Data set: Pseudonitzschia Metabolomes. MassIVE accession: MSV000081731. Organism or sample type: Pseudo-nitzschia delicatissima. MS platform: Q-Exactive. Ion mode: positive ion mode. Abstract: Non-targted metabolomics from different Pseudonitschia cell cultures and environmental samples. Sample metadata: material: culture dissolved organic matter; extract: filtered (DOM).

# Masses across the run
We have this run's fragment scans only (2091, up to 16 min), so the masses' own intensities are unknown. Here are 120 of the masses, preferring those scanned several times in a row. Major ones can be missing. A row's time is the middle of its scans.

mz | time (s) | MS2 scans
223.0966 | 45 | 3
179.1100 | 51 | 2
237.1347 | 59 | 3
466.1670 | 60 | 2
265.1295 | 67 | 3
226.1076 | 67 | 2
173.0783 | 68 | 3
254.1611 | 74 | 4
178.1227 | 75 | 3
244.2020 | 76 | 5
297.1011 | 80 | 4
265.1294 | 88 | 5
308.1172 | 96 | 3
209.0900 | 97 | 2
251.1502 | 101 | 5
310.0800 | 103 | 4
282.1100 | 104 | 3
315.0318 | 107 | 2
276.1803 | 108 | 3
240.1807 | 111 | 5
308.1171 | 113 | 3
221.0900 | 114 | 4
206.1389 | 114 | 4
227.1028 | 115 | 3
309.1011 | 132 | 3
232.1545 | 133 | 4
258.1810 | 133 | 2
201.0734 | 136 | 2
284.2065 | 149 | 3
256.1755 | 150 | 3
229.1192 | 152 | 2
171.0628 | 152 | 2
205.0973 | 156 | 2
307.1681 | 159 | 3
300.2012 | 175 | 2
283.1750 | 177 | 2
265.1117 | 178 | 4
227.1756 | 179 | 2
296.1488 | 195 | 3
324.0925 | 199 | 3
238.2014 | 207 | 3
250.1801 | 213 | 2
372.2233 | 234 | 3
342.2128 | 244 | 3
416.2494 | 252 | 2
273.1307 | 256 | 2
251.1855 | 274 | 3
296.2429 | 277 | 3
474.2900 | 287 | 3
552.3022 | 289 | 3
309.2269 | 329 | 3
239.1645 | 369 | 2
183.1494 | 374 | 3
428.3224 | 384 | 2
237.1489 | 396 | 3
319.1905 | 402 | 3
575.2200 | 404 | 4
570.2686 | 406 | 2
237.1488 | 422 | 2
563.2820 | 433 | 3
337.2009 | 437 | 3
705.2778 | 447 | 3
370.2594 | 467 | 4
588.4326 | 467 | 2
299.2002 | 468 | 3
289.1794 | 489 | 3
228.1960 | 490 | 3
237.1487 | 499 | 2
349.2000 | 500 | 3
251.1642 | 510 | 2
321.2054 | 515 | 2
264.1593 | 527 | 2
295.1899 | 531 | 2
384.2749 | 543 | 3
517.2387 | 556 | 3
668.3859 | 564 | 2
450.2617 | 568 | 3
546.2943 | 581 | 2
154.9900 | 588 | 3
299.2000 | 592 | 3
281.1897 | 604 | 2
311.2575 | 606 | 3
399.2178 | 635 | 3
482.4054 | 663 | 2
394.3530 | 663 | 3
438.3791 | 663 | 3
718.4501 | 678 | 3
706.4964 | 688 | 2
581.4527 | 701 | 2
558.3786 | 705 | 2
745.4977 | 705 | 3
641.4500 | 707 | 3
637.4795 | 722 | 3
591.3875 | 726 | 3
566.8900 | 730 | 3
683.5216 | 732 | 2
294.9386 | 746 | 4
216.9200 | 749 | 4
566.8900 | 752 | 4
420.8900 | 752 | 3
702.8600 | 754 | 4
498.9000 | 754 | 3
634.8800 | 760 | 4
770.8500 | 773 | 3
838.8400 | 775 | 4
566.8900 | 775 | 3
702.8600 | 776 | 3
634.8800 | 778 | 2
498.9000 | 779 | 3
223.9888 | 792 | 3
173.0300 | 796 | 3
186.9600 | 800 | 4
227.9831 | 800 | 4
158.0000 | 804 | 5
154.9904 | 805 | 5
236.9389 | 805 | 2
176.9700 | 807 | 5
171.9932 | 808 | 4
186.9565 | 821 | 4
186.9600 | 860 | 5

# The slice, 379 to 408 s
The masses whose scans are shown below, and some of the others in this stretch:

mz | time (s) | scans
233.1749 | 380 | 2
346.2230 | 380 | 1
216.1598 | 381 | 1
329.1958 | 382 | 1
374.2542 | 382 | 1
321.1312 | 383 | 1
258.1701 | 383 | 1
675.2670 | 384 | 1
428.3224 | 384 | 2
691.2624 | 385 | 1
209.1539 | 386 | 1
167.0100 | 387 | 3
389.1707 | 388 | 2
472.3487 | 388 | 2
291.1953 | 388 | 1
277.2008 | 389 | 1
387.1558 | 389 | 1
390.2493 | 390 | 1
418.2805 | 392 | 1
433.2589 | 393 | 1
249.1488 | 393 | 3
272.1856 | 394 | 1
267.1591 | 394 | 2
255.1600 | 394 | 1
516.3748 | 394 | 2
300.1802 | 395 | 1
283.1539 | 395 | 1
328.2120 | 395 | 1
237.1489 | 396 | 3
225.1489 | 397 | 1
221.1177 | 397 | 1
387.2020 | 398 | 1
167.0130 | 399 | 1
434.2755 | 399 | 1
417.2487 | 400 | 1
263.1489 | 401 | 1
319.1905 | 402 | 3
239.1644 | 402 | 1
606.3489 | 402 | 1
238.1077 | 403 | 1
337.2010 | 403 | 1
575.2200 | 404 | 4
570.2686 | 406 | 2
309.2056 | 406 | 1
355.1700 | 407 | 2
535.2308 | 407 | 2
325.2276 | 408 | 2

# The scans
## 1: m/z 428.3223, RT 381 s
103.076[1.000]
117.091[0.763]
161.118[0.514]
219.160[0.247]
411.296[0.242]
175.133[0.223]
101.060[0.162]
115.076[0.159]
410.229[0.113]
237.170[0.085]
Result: Likely formula C20H42O8 ([M+NH4]+, ion C20H46NO8+). Class: Glycerolipids.
Peaks:
- 411.296 = C20H43O8+
- 237.170 = C11H25O5+
- 219.160 = C11H23O4+
- 175.133 = C9H19O3+
- 161.118 = C8H17O3+
- 117.091 = C6H13O2+
- 115.076 = C6H11O2+
- 103.076 = C5H11O2+
- 101.060 = C5H9O2+

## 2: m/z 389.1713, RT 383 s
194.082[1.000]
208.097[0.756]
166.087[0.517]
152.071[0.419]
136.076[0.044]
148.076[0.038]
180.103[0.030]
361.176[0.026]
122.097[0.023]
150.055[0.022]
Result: Likely formula C20H24N2O6 ([M+H]+, ion C20H25N2O6+).
Chance of each structure for C20H24N2O6 [M+H]+:
- COC(=O)CCc1c(Cc2[nH]c(C=O)c(C)c2CCC(=O)O)[nH]c(C=O)c1C 0.45
- not listed 0.55
Peaks:
- 208.097 = C11H14NO3+
- 194.082 = C10H12NO3+
- 166.087 = C9H12NO2+
- 152.071 = C8H10NO2+
- 136.076 = C8H10NO+

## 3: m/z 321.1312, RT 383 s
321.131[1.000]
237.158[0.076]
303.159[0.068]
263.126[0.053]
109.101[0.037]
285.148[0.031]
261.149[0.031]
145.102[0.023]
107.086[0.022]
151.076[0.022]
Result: Tentative composition C15H22NaO6+.
Peaks:
- 321.131 = C15H22NaO6+ precursor
- 263.126 = C13H20NaO4+
- 151.076 = C9H11O2+
- 145.102 = C11H13+
- 109.101 = C8H13+
- 107.086 = C8H11+

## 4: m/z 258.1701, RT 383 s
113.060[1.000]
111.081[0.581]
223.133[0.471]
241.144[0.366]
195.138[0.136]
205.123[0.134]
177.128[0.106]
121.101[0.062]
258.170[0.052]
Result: The ion is C13H24NO4+. Class: Lactones.
Peaks:
- 258.170 = C13H24NO4+ precursor
- 241.144 = C13H21O4+
- 223.133 = C13H19O3+
- 205.123 = C13H17O2+
- 195.138 = C12H19O2+
- 177.128 = C12H17O+
- 121.101 = C9H13+
- 113.060 = C6H9O2+
- 111.081 = C7H11O+

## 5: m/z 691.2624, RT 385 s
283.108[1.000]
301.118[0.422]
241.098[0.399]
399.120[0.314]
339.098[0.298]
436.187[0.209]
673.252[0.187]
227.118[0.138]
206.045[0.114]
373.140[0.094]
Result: Tentative formulas, best first: C35H39N4O11+, score 0.12. Losses from the precursor: H2O to 673.252.

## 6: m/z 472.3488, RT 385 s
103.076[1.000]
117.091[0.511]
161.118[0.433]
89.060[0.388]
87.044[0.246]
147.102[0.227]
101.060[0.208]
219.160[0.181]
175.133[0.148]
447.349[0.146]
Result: Likely formula C22H46O9 ([M+NH4]+, ion C22H50NO9+). Class: Organooxygen compounds.
Peaks:
- 219.160 = C11H23O4+
- 175.133 = C9H19O3+
- 161.118 = C8H17O3+
- 147.102 = C7H15O3+
- 117.091 = C6H13O2+
- 103.076 = C5H11O2+
- 101.060 = C5H9O2+
- 89.060 = C4H9O2+
- 87.044 = C4H7O2+

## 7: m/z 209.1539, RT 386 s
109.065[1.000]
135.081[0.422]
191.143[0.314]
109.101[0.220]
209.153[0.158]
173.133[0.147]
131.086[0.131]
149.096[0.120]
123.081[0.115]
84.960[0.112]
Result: Likely formula C13H20O2 ([M+H]+, ion C13H21O2+).
Peaks:
- 209.153 = C13H21O2+ precursor
- 191.143 = C13H19O+
- 173.133 = C13H17+
- 149.096 = C10H13O+
- 135.081 = C9H11O+
- 131.086 = C10H11+
- 123.081 = C8H11O+
- 109.101 = C8H13+
- 109.065 = C7H9O+

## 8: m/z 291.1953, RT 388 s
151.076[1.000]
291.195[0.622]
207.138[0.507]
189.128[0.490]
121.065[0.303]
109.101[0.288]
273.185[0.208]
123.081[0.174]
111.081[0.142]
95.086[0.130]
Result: The ion is C18H27O3+.
Peaks:
- 291.195 = C18H27O3+ precursor
- 273.185 = C18H25O2+
- 207.138 = C13H19O2+
- 189.128 = C13H17O+
- 151.076 = C9H11O2+
- 123.081 = C8H11O+
- 121.065 = C8H9O+
- 111.081 = C7H11O+
- 109.101 = C8H13+
- 95.086 = C7H11+

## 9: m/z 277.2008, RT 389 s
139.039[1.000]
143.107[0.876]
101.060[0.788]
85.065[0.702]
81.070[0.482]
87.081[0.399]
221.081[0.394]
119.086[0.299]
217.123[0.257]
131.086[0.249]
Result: Fragments with one fitting formula: 143.107 C8H15O2+, 101.060 C5H9O2+, 87.081 C5H11O+, 85.065 C5H9O+.

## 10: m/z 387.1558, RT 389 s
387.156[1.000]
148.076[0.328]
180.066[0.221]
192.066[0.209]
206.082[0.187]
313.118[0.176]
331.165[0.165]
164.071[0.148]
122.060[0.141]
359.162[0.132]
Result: Likely formula C20H22N2O6 ([M+H]+, ion C20H23N2O6+).
Peaks:
- 387.156 = C20H23N2O6+ precursor
- 359.162 = C19H23N2O5+
- 331.165 = C18H23N2O4+
- 313.118 = C17H17N2O4+
- 206.082 = C11H12NO3+
- 192.066 = C10H10NO3+
- 180.066 = C9H10NO3+
- 164.071 = C9H10NO2+
- 148.076 = C9H10NO+
- 122.060 = C7H8NO+

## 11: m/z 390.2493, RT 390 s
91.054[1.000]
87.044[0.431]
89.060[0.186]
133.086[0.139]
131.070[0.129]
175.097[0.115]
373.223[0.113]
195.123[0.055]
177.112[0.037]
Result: [M+NH4]+ of C19H32O7, probably OCCOCCOCCOCCOCCOCCOCc1ccccc1. Class: Benzene and substituted derivatives.
Chance of each structure for C19H32O7 [M+NH4]+:
- OCCOCCOCCOCCOCCOCCOCc1ccccc1 0.74
- not listed 0.26
Peaks:
- 373.223 = C19H33O7+
- 195.123 = C8H19O5+ (piece *OCCOCCOCCOCCO)
- 175.097 = C8H15O4+
- 133.086 = C6H13O3+ (piece *CCOCCOCCO)
- 131.070 = C6H11O3+
- 91.054 = C7H7+ benzyl/tropylium
- 89.060 = C4H9O2+ (piece *CCOCCO)
- 87.044 = C4H7O2+

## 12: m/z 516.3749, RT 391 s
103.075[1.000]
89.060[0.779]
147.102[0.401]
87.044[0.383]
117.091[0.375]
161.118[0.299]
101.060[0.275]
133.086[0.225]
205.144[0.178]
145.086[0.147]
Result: Likely formula C24H50O10 ([M+NH4]+, ion C24H54NO10+). Class: Organooxygen compounds.
Peaks:
- 205.144 = C10H21O4+
- 161.118 = C8H17O3+
- 147.102 = C7H15O3+
- 145.086 = C7H13O3+
- 133.086 = C6H13O3+
- 117.091 = C6H13O2+
- 103.075 = C5H11O2+
- 101.060 = C5H9O2+
- 89.060 = C4H9O2+
- 87.044 = C4H7O2+

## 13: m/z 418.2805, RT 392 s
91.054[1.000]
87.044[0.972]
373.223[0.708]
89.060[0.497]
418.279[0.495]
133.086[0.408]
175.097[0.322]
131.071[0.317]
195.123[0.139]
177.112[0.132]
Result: Tentative formulas, best first: C21H40NO7+, score 0.81. Under C21H40NO7+: assigned product ions: 373.223 C19H33O7+, 195.123 C8H19O5+, 177.112 C8H17O4+, 175.097 C8H15O4+, 133.086 C6H13O3+, 131.071 C6H11O3+, 91.054 C7H7+, 89.060 C4H9O2+, 87.044 C4H7O2+. Losses from the precursor: C2H7N to 373.223.

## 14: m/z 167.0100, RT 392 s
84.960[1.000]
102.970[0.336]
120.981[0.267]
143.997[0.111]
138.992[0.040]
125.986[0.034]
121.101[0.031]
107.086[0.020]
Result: Reads as calcium adduct ion (CaC3H8N2O2Na+).

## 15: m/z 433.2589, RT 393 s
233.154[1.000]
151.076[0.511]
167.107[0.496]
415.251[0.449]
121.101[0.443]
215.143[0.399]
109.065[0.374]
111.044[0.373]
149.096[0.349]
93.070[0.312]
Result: The ion is C25H37O6+.
Peaks:
- 233.154 = C15H21O2+
- 215.143 = C15H19O+
- 167.107 = C10H15O2+
- 151.076 = C9H11O2+
- 149.096 = C10H13O+
- 121.101 = C9H13+
- 111.044 = C6H7O2+
- 109.065 = C7H9O+
- 93.070 = C7H9+

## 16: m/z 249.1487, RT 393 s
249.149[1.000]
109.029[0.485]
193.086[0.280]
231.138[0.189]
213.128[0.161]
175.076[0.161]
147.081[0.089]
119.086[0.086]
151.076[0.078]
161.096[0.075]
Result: Likely formula C15H20O3 ([M+H]+, ion C15H21O3+).
Peaks:
- 249.149 = C15H21O3+ precursor
- 231.138 = C15H19O2+
- 213.128 = C15H17O+
- 193.086 = C11H13O3+
- 175.076 = C11H11O2+
- 161.096 = C11H13O+
- 151.076 = C9H11O2+
- 147.081 = C10H11O+
- 119.086 = C9H11+
- 109.029 = C6H5O2+

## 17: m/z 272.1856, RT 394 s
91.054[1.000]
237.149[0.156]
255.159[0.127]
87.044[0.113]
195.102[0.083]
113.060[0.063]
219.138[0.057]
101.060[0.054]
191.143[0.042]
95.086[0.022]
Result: Tentative composition C14H26NO4+. Class: Benzene and substituted derivatives.
Peaks:
- 255.159 = C14H23O4+
- 237.149 = C14H21O3+
- 219.138 = C14H19O2+
- 195.102 = C11H15O3+
- 191.143 = C13H19O+
- 113.060 = C6H9O2+
- 101.060 = C5H9O2+
- 91.054 = C7H7+
- 87.044 = C4H7O2+

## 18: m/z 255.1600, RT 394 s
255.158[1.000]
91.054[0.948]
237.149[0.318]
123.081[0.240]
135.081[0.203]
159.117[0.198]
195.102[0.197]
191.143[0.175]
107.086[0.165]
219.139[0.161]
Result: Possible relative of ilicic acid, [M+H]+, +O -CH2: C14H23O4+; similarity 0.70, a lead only. Tentative formulas, best first: C14H23O4+, score 0.89. Under C14H23O4+: assigned ions: 237.149 C14H21O3+, 219.139 C14H19O2+, 195.102 C11H15O3+, 191.143 C13H19O+, 159.117 C12H15+, 135.081 C9H11O+, 123.081 C8H11O+, 107.086 C8H11+, 91.054 C7H7+. Losses from the precursor: H2O to 237.149, 2 H2O to 219.139, CH2O2 + H2O to 191.143.

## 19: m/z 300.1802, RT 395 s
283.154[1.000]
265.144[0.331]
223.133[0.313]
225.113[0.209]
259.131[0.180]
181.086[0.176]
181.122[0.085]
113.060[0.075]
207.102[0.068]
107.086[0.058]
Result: Likely formula C15H22O5 ([M+NH4]+, ion C15H26NO5+).
Peaks:
- 283.154 = C15H23O5+
- 265.144 = C15H21O4+
- 225.113 = C12H17O4+
- 223.133 = C13H19O3+
- 207.102 = C12H15O3+
- 181.122 = C11H17O2+
- 181.086 = C10H13O3+
- 113.060 = C6H9O2+
- 107.086 = C8H11+

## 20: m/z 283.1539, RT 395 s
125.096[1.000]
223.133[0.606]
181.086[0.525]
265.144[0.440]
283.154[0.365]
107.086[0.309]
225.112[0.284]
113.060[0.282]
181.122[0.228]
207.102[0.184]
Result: Appears at about the same time as scan 19, and together they fit one molecule, C15H22O5, as [M+NH4]+ there and [M+H]+ here. The ion is then C15H23O5+.
Peaks:
- 283.154 = C15H23O5+ precursor
- 265.144 = C15H21O4+
- 225.112 = C12H17O4+
- 223.133 = C13H19O3+
- 207.102 = C12H15O3+
- 181.122 = C11H17O2+
- 181.086 = C10H13O3+
- 125.096 = C8H13O+
- 113.060 = C6H9O2+
- 107.086 = C8H11+

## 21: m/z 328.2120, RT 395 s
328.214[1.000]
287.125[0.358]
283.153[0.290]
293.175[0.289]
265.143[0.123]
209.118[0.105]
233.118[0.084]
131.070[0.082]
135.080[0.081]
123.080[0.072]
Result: Likely formula C17H26O5 ([M+NH4]+, ion C17H30NO5+). This scan alone may not settle the call.
Peaks:
- 328.214 = C17H30NO5+ precursor
- 293.175 = C17H25O4+
- 283.153 = C15H23O5+
- 265.143 = C15H21O4+
- 233.118 = C14H17O3+
- 209.118 = C12H17O3+
- 135.080 = C9H11O+
- 131.070 = C6H11O3+
- 123.080 = C8H11O+

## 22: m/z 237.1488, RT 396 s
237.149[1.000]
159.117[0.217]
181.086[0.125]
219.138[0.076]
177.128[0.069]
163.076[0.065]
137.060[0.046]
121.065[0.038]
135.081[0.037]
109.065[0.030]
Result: The ion is C14H21O3+.
Peaks:
- 237.149 = C14H21O3+ precursor
- 219.138 = C14H19O2+
- 181.086 = C10H13O3+
- 177.128 = C12H17O+
- 163.076 = C10H11O2+
- 159.117 = C12H15+
- 137.060 = C8H9O2+
- 135.081 = C9H11O+
- 121.065 = C8H9O+
- 109.065 = C7H9O+

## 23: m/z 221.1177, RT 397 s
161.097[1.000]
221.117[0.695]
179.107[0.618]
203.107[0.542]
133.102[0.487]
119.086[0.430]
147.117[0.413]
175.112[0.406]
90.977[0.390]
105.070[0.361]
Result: The ion is C13H17O3+.
Peaks:
- 221.117 = C13H17O3+ precursor
- 203.107 = C13H15O2+
- 179.107 = C11H15O2+
- 175.112 = C12H15O+
- 161.097 = C11H13O+
- 147.117 = C11H15+
- 133.102 = C10H13+
- 119.086 = C9H11+
- 105.070 = C8H9+

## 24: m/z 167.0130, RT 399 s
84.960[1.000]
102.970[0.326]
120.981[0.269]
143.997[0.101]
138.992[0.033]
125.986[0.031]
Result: Likely inorganic or metal-containing ion.

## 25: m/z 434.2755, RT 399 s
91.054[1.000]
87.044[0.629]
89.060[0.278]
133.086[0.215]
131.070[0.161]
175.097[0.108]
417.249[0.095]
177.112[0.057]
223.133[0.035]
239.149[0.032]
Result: [M+NH4]+ of C21H36O8, probably OCCOCCOCCOCCOCCOCCOCCOCc1ccccc1. Class: Benzene and substituted derivatives.
Chance of each structure for C21H36O8 [M+NH4]+:
- OCCOCCOCCOCCOCCOCCOCCOCc1ccccc1 0.74
- not listed 0.26
Peaks:
- 417.249 = C21H37O8+
- 177.112 = C8H17O4+ (piece *CCOCCOCCOCCO)
- 175.097 = C8H15O4+
- 133.086 = C6H13O3+ (piece *CCOCCOCCO)
- 131.070 = C6H11O3+
- 91.054 = C7H7+ benzyl/tropylium
- 89.060 = C4H9O2+ (piece *CCOCCO)
- 87.044 = C4H7O2+

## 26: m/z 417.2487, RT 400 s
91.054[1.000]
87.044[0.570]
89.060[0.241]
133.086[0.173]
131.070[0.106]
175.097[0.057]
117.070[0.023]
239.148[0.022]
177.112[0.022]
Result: Elutes with scan 25, and together they fit one molecule, C21H36O8, as [M+NH4]+ there and [M+H]+ here. That would make the ion C21H37O8+.
Peaks:
- 175.097 = C8H15O4+
- 133.086 = C6H13O3+
- 131.070 = C6H11O3+
- 91.054 = C7H7+
- 89.060 = C4H9O2+
- 87.044 = C4H7O2+

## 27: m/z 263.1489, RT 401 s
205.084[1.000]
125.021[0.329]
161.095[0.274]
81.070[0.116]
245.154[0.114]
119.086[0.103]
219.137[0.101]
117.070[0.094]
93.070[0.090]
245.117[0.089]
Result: Tentative composition C12H23O6+. This spectrum alone may not be enough to confirm it.

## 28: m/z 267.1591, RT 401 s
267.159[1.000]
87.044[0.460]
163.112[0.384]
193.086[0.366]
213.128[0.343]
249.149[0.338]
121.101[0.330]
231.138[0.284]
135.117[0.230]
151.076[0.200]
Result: The ion is C15H23O4+.
Peaks:
- 267.159 = C15H23O4+ precursor
- 249.149 = C15H21O3+
- 231.138 = C15H19O2+
- 213.128 = C15H17O+
- 193.086 = C11H13O3+
- 163.112 = C11H15O+
- 151.076 = C9H11O2+
- 135.117 = C10H15+
- 121.101 = C9H13+
- 87.044 = C4H7O2+

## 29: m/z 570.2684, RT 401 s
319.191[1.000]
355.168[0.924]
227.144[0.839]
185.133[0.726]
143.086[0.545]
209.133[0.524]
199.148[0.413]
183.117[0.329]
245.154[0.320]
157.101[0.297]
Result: Fragments with one fitting formula: 157.101 C12H13+, 143.086 C11H11+.

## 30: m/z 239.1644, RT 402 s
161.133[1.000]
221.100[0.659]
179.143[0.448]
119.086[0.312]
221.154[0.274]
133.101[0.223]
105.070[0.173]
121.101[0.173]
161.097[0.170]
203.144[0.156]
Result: The ion is C14H23O3+.
Peaks:
- 221.154 = C14H21O2+
- 203.144 = C14H19O+
- 179.143 = C12H19O+
- 161.133 = C12H17+
- 161.097 = C11H13O+
- 133.101 = C10H13+
- 121.101 = C9H13+
- 119.086 = C9H11+
- 105.070 = C8H9+

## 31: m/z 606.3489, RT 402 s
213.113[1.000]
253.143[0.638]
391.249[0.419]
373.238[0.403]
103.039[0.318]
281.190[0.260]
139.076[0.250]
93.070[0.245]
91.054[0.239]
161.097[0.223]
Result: Fragments with one fitting formula: 103.039 C4H7O3+, 93.070 C7H9+, 91.054 C7H7+. Commonly read as 91.054 (benzyl or tropylium), though other structures fit.

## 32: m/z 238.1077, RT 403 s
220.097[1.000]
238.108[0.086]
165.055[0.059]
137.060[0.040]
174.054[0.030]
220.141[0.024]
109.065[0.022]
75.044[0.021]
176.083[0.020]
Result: Formula only (level 4): C12H15NO4, [M+H]+.
Peaks:
- 238.108 = C12H16NO4+ precursor
- 220.097 = C12H14NO3+
- 165.055 = C9H9O3+

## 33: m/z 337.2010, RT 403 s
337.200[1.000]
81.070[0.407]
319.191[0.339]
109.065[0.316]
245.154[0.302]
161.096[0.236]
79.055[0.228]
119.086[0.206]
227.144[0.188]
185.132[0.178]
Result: The ion is C19H29O5+.
Peaks:
- 337.200 = C19H29O5+ precursor
- 319.191 = C19H27O4+
- 245.154 = C16H21O2+
- 227.144 = C16H19O+
- 185.132 = C14H17+
- 161.096 = C11H13O+
- 119.086 = C9H11+
- 109.065 = C7H9O+
- 81.070 = C6H9+
- 79.055 = C6H7+

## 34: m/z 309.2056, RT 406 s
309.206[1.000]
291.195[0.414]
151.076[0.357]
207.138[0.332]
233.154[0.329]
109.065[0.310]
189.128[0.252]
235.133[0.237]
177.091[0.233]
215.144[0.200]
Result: Tentative composition C18H29O4+. This ion alone may not settle the call.
Peaks:
- 309.206 = C18H29O4+ precursor
- 291.195 = C18H27O3+
- 235.133 = C14H19O3+
- 233.154 = C15H21O2+
- 215.144 = C15H19O+
- 207.138 = C13H19O2+
- 189.128 = C13H17O+
- 177.091 = C11H13O2+
- 151.076 = C9H11O2+
- 109.065 = C7H9O+

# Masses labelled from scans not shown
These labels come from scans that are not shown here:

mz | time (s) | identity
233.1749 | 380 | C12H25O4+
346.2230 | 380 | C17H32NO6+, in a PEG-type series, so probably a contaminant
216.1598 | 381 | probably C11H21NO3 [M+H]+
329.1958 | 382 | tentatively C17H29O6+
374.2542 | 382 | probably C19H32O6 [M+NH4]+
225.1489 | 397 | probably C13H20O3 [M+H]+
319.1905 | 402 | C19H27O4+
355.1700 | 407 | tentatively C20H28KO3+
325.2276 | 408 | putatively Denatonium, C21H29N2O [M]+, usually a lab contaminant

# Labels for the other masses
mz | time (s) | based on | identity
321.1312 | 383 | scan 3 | tentatively C15H22NaO6+
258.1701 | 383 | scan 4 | C13H24NO4+, in a PEG-type series, so probably a contaminant
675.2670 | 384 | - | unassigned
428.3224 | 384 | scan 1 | probably C20H42O8 [M+NH4]+
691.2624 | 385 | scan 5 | unassigned
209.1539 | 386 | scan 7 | probably C13H20O2 [M+H]+
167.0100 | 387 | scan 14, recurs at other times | probably a calcium adduct ion (perhaps background, or a peak's tail)
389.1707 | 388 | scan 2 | probably C20H24N2O6 [M+H]+
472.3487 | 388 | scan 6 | probably C22H46O9 [M+NH4]+
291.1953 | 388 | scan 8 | C18H27O3+
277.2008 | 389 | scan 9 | unassigned
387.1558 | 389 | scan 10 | probably C20H22N2O6 [M+H]+
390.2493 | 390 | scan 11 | likely OCCOCCOCCOCCOCCOCCOCc1ccccc1, C19H32O7 [M+NH4]+, usually a lab contaminant
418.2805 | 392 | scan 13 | unassigned
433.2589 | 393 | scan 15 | C25H37O6+
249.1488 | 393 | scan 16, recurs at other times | probably C15H20O3 [M+H]+ (perhaps background, or a peak's tail)
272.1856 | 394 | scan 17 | tentatively C14H26NO4+
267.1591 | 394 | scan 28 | C15H23O4+
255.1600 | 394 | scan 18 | unassigned
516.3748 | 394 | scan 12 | probably C24H50O10 [M+NH4]+
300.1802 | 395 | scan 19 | probably C15H22O5 [M+NH4]+
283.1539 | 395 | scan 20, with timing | probably [M+H]+ of the molecule that gives 300.1802 (C15H22O5)
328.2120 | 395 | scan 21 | probably C17H26O5 [M+NH4]+
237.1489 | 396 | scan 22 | C14H21O3+
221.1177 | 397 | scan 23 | C13H17O3+
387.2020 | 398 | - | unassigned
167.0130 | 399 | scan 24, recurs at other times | probably an inorganic or metal-containing ion (perhaps background, or a peak's tail)
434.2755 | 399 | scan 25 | likely OCCOCCOCCOCCOCCOCCOCCOCc1ccccc1, C21H36O8 [M+NH4]+, usually a lab contaminant
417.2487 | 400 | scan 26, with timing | probably [M+H]+ of the molecule that gives 434.2755 (likely OCCOCCOCCOCCOCCOCCOCCOCc1ccccc1), usually a lab contaminant
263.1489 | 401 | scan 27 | tentatively C12H23O6+
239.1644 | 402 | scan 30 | C14H23O3+
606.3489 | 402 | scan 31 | unassigned
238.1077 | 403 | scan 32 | probably C12H15NO4 [M+H]+
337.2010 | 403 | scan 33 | C19H29O5+
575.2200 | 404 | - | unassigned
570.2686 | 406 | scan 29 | unassigned
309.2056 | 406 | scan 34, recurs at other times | tentatively C18H29O4+ (perhaps background, or a peak's tail)
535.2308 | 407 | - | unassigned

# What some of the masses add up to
- At 395 s, 2 masses probably come from one molecule, C15H22O5: 300.1802 [M+NH4]+ and 283.1539 [M+H]+.
- At 399 s, 2 masses probably come from one molecule, likely OCCOCCOCCOCCOCCOCCOCCOCc1ccccc1 (C21H36O8), usually a lab contaminant: 434.2755 [M+NH4]+ and 417.2487 [M+H]+.